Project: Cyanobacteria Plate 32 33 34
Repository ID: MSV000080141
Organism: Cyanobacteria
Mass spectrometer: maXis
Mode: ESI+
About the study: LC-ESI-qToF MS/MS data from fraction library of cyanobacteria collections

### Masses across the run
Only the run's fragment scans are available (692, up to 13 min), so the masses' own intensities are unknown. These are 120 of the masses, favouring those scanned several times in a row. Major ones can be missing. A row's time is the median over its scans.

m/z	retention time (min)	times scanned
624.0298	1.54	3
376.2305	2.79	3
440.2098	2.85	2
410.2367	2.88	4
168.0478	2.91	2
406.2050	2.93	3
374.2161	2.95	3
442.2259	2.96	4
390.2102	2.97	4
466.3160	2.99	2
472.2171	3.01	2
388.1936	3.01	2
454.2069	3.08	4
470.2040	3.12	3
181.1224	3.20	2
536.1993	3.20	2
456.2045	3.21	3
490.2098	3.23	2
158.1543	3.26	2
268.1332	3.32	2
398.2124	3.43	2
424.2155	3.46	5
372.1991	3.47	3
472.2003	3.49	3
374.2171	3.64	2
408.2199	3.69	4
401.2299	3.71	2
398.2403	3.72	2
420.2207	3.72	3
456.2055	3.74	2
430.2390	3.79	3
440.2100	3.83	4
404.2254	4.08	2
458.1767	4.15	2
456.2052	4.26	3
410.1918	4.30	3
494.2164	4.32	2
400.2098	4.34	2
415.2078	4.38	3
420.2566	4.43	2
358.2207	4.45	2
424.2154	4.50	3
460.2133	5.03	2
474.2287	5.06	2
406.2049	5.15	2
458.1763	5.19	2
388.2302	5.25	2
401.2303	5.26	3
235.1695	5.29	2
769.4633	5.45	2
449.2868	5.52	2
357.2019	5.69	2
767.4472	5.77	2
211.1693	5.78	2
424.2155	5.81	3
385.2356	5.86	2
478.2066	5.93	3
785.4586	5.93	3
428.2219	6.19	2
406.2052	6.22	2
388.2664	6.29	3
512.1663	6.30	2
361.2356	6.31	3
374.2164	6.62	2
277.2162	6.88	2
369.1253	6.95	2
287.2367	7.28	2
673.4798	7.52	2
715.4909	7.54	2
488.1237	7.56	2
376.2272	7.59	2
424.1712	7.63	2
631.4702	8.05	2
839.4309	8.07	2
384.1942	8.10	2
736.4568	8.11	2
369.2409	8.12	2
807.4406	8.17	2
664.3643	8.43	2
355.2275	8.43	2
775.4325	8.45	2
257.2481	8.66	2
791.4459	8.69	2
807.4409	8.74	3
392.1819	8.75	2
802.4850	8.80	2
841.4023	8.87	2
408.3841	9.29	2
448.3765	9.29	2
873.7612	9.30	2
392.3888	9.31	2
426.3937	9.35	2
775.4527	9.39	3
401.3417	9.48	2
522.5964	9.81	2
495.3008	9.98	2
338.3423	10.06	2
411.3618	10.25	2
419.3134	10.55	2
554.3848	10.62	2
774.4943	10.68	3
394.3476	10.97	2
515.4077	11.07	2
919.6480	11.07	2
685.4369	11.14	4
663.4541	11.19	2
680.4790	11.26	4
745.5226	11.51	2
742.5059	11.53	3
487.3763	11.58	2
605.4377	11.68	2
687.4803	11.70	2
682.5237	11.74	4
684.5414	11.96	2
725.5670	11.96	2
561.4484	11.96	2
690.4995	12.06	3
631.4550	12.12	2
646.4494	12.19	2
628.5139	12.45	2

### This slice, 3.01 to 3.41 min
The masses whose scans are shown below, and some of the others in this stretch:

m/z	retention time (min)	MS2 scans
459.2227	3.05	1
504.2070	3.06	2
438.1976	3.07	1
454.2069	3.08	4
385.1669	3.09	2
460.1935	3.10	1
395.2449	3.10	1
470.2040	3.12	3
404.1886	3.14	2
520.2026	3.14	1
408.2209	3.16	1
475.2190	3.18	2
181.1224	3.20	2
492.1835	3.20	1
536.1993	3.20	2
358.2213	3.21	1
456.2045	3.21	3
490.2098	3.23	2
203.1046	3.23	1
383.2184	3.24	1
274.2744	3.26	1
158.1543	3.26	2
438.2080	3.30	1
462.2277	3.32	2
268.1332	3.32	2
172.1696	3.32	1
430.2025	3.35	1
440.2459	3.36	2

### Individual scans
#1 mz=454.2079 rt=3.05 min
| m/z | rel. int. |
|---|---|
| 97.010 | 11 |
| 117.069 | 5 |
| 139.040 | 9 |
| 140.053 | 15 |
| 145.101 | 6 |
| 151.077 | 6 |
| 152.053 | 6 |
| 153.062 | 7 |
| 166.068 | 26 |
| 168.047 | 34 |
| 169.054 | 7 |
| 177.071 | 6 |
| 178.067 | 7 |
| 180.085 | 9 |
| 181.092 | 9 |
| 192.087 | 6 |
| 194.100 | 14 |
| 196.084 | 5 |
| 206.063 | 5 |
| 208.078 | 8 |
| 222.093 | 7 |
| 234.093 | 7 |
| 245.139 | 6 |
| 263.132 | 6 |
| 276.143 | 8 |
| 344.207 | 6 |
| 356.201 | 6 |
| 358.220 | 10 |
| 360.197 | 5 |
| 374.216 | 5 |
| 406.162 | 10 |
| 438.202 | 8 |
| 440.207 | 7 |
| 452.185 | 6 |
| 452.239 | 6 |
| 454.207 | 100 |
Fragments with one fitting formula: 145.101 C11H13+, 117.069 C9H9+.

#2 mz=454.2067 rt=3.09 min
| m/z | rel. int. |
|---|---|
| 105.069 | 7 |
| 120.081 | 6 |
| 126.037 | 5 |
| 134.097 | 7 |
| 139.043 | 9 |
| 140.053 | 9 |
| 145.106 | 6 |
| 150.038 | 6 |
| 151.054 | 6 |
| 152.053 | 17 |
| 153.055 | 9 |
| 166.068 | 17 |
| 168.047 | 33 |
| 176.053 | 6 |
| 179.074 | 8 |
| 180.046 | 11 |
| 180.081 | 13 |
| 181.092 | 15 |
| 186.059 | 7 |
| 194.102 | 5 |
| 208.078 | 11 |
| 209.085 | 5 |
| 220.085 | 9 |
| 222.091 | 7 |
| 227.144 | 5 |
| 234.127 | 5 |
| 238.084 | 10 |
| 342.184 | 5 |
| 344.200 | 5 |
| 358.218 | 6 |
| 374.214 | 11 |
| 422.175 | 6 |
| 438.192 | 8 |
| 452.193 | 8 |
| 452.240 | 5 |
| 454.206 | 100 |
Fragments with one fitting formula: 153.055 C8H9O3+, 134.097 C9H12N+, 120.081 C8H10N+, 105.069 C8H9+. Commonly read as 120.081 (phenylalanine immonium), though other structures fit.

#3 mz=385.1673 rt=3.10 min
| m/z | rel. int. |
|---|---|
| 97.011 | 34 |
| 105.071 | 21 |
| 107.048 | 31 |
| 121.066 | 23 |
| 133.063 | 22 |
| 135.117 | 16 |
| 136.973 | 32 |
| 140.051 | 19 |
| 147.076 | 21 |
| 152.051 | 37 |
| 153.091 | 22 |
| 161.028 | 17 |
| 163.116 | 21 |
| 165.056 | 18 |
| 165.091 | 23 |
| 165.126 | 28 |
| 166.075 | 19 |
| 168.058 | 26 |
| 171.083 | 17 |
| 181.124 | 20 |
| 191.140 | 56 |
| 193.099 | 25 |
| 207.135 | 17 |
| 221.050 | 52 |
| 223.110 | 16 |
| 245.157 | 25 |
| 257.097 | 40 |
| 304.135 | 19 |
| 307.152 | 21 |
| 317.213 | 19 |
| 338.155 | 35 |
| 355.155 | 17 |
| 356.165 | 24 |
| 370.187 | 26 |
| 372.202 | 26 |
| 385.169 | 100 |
Losses from the precursor: CH2O to 355.155. Fragments with one fitting formula: 135.117 C10H15+, 105.071 C8H9+.

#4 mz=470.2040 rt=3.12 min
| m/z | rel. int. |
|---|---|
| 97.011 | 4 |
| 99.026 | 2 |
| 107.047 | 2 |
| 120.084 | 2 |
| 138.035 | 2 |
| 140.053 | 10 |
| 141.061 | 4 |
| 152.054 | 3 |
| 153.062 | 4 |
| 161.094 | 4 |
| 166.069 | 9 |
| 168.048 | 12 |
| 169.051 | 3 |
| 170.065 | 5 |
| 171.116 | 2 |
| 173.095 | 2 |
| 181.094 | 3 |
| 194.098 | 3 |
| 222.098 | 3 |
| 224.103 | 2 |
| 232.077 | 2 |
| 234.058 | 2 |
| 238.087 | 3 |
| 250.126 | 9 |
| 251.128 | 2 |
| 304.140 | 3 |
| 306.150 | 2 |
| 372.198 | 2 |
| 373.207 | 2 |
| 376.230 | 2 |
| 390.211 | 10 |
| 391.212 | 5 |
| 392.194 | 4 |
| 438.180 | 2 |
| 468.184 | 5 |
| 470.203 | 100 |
Fragments with one fitting formula: 171.116 C13H15+.

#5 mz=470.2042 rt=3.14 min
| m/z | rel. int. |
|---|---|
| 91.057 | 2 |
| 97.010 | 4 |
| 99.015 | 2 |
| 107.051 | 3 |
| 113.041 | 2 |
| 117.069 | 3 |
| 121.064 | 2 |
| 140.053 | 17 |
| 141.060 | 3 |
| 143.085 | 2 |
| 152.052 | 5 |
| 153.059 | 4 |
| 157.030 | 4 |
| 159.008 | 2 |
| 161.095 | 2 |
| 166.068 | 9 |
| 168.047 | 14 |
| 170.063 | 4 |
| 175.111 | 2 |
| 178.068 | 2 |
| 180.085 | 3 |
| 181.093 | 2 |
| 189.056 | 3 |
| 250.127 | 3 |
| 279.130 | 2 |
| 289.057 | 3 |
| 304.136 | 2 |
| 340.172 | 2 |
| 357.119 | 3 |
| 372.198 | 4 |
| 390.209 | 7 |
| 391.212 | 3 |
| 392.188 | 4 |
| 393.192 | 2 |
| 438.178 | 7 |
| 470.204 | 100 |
Losses from the precursor: CH4O to 438.178. Fragments with one fitting formula: 143.085 C11H11+.

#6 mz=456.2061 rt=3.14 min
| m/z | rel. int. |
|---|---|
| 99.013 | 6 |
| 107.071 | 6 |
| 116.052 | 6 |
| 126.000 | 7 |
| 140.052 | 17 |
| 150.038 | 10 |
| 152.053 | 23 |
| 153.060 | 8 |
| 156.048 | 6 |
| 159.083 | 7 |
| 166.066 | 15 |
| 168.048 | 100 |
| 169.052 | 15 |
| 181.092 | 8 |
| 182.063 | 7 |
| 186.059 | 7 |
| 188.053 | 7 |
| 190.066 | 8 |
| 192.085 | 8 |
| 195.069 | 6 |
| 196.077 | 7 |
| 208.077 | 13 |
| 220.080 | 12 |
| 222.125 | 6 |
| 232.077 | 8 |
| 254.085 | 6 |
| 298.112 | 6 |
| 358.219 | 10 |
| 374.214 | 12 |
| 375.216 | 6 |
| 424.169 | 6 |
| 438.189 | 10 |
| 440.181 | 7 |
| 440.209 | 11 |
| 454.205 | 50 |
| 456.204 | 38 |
Fragments with one fitting formula: 107.071 C4H11O3+.

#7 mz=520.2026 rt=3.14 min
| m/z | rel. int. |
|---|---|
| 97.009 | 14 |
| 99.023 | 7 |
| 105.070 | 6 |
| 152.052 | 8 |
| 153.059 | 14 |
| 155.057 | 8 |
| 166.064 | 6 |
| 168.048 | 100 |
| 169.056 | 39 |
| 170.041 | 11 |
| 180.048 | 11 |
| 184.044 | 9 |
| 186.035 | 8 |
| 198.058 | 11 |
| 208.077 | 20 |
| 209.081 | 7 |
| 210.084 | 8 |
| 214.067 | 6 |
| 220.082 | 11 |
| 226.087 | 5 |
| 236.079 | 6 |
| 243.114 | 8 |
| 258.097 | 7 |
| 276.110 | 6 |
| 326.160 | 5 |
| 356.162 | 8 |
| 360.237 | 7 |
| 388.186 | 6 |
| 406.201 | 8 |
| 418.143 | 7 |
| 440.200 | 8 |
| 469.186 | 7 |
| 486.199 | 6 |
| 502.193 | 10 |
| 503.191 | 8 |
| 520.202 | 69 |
Losses from the precursor: H2O to 502.193. Fragments with one fitting formula: 105.070 C8H9+.

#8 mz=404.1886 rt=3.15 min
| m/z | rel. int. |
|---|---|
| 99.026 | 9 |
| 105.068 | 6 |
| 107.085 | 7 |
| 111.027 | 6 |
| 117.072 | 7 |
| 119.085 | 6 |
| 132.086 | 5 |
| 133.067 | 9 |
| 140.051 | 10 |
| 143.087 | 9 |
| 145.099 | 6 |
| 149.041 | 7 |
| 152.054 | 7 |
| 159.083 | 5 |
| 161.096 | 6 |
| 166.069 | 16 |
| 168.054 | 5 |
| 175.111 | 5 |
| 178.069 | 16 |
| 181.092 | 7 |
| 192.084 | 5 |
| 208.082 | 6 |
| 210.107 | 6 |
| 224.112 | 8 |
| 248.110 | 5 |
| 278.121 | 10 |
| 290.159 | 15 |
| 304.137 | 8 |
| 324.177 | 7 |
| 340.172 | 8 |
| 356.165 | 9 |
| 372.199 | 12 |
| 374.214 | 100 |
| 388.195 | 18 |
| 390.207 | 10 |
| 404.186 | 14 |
Tentative composition C22H30NO4S+. A better scan would help confirm this.

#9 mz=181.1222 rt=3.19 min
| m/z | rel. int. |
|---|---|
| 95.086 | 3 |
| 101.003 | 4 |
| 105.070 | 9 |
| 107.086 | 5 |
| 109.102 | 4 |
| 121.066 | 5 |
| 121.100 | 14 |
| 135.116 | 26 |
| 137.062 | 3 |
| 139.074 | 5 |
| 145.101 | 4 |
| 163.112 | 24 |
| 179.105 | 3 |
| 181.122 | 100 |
Fragments: 163.112 C11H15O+, 135.116 C10H15+, 121.100 C9H13+, 109.102 C8H13+, 107.086 C8H11+, 105.070 C8H9+. Likely Dihydroactinidiolide, CC1(C)CCCC2(C)OC(=O)C=C12 (C11H16O2, [M+H]+). (p = 0.81). Class: Benzofurans.
Chance of each structure for C11H16O2 [M+H]+:
  Dihydroactinidiolide, CC1(C)CCCC2(C)OC(=O)C=C12 (0.81)
  not listed (0.19)

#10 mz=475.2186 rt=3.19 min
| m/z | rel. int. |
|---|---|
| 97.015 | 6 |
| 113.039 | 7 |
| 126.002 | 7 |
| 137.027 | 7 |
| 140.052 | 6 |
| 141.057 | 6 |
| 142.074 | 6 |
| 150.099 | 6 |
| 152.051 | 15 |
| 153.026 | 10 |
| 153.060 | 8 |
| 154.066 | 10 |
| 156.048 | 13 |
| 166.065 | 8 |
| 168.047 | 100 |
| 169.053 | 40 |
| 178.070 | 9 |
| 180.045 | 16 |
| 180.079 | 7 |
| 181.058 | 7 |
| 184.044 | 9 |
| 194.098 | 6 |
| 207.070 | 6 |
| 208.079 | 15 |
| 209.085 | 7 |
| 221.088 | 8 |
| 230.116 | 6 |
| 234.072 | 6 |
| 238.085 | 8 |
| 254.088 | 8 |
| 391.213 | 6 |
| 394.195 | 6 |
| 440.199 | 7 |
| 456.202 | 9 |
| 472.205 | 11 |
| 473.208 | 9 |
Fragments with one fitting formula: 113.039 C9H5+.

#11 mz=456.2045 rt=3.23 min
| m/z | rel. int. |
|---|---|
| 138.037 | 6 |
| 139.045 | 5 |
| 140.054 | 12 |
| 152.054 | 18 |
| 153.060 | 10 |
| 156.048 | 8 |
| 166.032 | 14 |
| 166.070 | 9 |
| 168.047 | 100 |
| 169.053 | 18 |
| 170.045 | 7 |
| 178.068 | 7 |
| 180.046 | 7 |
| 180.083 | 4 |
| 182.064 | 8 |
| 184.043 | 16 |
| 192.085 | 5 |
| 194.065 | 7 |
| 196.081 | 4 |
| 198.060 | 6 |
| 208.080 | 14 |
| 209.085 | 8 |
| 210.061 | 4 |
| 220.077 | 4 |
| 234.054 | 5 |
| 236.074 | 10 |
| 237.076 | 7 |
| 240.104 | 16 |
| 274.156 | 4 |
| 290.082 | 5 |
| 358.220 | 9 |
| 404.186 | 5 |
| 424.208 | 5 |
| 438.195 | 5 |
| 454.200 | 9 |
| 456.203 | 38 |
Tentative formulas, best first: C22H34NO7S+ 0.63. If right, neutral C22H33NO7S, [M+H]+. If C22H34NO7S+: fragments: 240.104 C12H18NO2S+, 208.080 C11H14NOS+, 184.043 C8H10NO2S+, 168.047 C8H10NOS+, 166.032 C8H8NOS+, 152.054 C8H10NS+.

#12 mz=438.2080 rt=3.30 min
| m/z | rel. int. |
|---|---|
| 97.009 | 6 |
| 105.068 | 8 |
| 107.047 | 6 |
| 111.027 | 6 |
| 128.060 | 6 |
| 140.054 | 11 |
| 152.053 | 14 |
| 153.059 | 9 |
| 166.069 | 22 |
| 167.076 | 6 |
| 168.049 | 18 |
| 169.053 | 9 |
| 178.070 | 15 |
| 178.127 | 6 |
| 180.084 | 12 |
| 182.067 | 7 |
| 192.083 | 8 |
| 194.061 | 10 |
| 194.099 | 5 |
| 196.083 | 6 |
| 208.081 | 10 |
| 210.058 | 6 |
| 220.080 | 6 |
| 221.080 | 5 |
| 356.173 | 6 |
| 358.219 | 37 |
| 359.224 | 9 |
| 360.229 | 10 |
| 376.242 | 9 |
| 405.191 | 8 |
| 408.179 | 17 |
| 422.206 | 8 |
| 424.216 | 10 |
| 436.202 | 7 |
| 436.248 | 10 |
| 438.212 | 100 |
Not annotated.

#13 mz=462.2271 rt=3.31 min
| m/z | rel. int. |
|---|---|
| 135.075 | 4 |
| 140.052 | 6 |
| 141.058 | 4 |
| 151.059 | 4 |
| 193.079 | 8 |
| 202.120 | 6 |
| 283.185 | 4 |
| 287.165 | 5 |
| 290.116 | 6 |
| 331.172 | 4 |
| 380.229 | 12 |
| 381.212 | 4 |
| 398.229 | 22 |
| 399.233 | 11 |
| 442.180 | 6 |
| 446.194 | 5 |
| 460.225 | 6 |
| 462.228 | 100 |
Tentatively LTE4, CCCCCC=CCC=CC=CC=CC(SCC(N)C(=O)O)C(O)CCCC(=O)O or a related isomer (C23H37NO5S, [M+Na]+). A better scan would help confirm this. (p = 0.51).
Chance of each structure for C23H37NO5S [M+Na]+:
  LTE4, CCCCCC=CCC=CC=CC=CC(SCC(N)C(=O)O)C(O)CCCC(=O)O (0.32)
  14,15-LTE4 (LMFA03020033), CCCCCC(O)C(C=CC=CC=CCC=CCCCC(=O)O)SCC(N)C(=O)O (0.04)
  not listed (0.64)

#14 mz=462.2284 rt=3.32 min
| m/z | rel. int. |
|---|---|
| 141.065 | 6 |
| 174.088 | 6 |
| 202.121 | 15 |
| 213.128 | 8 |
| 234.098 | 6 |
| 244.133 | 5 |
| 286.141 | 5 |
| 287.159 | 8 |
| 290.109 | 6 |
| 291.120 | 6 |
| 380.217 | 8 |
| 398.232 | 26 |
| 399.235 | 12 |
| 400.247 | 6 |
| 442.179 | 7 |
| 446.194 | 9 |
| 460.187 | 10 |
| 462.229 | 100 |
Tentative composition C23H37NNaO5S+. A better scan would help confirm this.

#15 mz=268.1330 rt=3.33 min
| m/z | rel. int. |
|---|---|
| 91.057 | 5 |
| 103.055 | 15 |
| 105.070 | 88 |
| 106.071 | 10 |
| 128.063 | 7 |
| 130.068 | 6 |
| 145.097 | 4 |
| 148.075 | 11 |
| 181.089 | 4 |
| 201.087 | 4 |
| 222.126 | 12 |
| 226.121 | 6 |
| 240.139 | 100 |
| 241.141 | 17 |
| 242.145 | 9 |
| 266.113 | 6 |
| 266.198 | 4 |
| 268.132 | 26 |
Ion C17H18NO2+, likely [M+H]+ of C17H17NO2; structure open. (p = 0.89)

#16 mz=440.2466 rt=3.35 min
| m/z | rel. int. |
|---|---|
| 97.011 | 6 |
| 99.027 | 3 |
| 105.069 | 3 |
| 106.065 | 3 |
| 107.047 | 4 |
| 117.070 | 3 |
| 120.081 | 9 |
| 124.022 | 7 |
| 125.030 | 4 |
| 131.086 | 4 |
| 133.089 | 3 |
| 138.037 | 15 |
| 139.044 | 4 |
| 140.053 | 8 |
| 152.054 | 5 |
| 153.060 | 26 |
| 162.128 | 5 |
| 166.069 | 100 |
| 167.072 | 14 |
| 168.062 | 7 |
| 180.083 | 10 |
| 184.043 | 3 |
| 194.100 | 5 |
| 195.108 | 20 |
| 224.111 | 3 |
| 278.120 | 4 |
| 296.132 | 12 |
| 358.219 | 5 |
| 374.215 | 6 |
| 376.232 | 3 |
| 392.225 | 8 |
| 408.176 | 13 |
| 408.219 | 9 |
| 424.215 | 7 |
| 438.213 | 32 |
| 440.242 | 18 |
Comes out with scan 13, and together they fit one molecule, C23H37NO5S, as [M+Na]+ there and [M+H]+ here. The ion is then C23H38NO5S+.
Chance of each structure for C23H37NO5S [M+H]+:
  LTE4, CCCCCC=CCC=CC=CC=CC(SCC(N)C(=O)O)C(O)CCCC(=O)O (0.10)
  not listed (0.90)

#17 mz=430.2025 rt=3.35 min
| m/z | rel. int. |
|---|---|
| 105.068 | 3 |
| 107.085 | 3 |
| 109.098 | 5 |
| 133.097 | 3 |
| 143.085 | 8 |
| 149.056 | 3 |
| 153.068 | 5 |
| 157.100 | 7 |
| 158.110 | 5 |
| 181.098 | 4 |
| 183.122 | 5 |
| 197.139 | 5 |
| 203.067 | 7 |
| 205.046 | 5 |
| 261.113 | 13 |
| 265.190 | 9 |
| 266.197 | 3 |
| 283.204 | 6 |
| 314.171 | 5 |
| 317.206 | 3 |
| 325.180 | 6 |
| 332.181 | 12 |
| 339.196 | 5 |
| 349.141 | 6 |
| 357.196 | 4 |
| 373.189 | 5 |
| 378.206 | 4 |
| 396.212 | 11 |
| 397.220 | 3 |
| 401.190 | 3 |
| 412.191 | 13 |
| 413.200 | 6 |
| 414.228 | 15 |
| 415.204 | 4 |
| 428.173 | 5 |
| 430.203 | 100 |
Losses from the precursor: H2O to 412.191. Fragments with one fitting formula: 107.085 C8H11+.

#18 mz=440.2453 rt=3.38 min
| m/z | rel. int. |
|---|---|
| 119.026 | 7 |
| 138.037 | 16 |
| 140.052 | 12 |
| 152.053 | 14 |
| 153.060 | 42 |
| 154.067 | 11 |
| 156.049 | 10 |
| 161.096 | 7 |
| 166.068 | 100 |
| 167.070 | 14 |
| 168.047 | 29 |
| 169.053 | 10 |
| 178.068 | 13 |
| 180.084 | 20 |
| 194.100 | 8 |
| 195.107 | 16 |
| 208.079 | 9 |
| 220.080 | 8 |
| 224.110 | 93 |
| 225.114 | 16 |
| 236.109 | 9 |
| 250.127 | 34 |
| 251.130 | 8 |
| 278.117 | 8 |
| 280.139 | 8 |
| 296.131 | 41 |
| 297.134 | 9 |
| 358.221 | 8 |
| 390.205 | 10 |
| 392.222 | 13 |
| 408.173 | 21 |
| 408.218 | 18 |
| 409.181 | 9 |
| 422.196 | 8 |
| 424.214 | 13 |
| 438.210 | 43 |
Comes out with scan 13, and the two masses fit one molecule, C23H37NO5S, as [M+Na]+ there and [M+H]+ here. Without that clue: Losses from the precursor: CH4O to 408.218.

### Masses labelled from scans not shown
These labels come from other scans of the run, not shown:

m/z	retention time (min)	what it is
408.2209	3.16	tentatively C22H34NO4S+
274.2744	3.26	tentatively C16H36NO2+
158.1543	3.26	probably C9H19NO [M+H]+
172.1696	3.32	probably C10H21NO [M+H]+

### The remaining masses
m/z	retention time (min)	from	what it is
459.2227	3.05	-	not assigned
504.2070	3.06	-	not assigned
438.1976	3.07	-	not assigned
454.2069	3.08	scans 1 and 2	not assigned
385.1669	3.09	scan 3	not assigned
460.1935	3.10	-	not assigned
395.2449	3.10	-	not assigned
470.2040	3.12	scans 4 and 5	not assigned
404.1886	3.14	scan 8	tentatively C22H30NO4S+
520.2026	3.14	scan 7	not assigned
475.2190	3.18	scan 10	not assigned
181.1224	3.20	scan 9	likely Dihydroactinidiolide, C11H16O2 [M+H]+
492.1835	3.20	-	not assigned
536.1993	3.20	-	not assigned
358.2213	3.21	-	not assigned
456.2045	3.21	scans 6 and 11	not assigned
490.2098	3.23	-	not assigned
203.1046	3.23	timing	probably [M+Na]+ of the molecule that gives 181.1224 (likely Dihydroactinidiolide)
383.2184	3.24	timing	probably [2M+Na]+ of the molecule that gives 181.1224 (likely Dihydroactinidiolide)
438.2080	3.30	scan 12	not assigned
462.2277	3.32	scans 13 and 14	tentatively LTE4 or an isomer, C23H37NO5S [M+Na]+
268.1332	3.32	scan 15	probably C17H17NO2 [M+H]+
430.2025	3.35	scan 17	not assigned
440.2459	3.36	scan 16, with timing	probably [M+H]+ of the molecule that gives 462.2277 (tentatively LTE4 or an isomer)

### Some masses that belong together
- At 3.20 min, 3 masses probably come from one molecule, likely Dihydroactinidiolide (C11H16O2): 181.1224 [M+H]+, 203.1046 [M+Na]+ and 383.2184 [2M+Na]+.
- At 3.32 min, 2 masses probably come from one molecule, tentatively LTE4 or an isomer (C23H37NO5S): 462.2277 [M+Na]+ and 440.2459 [M+H]+.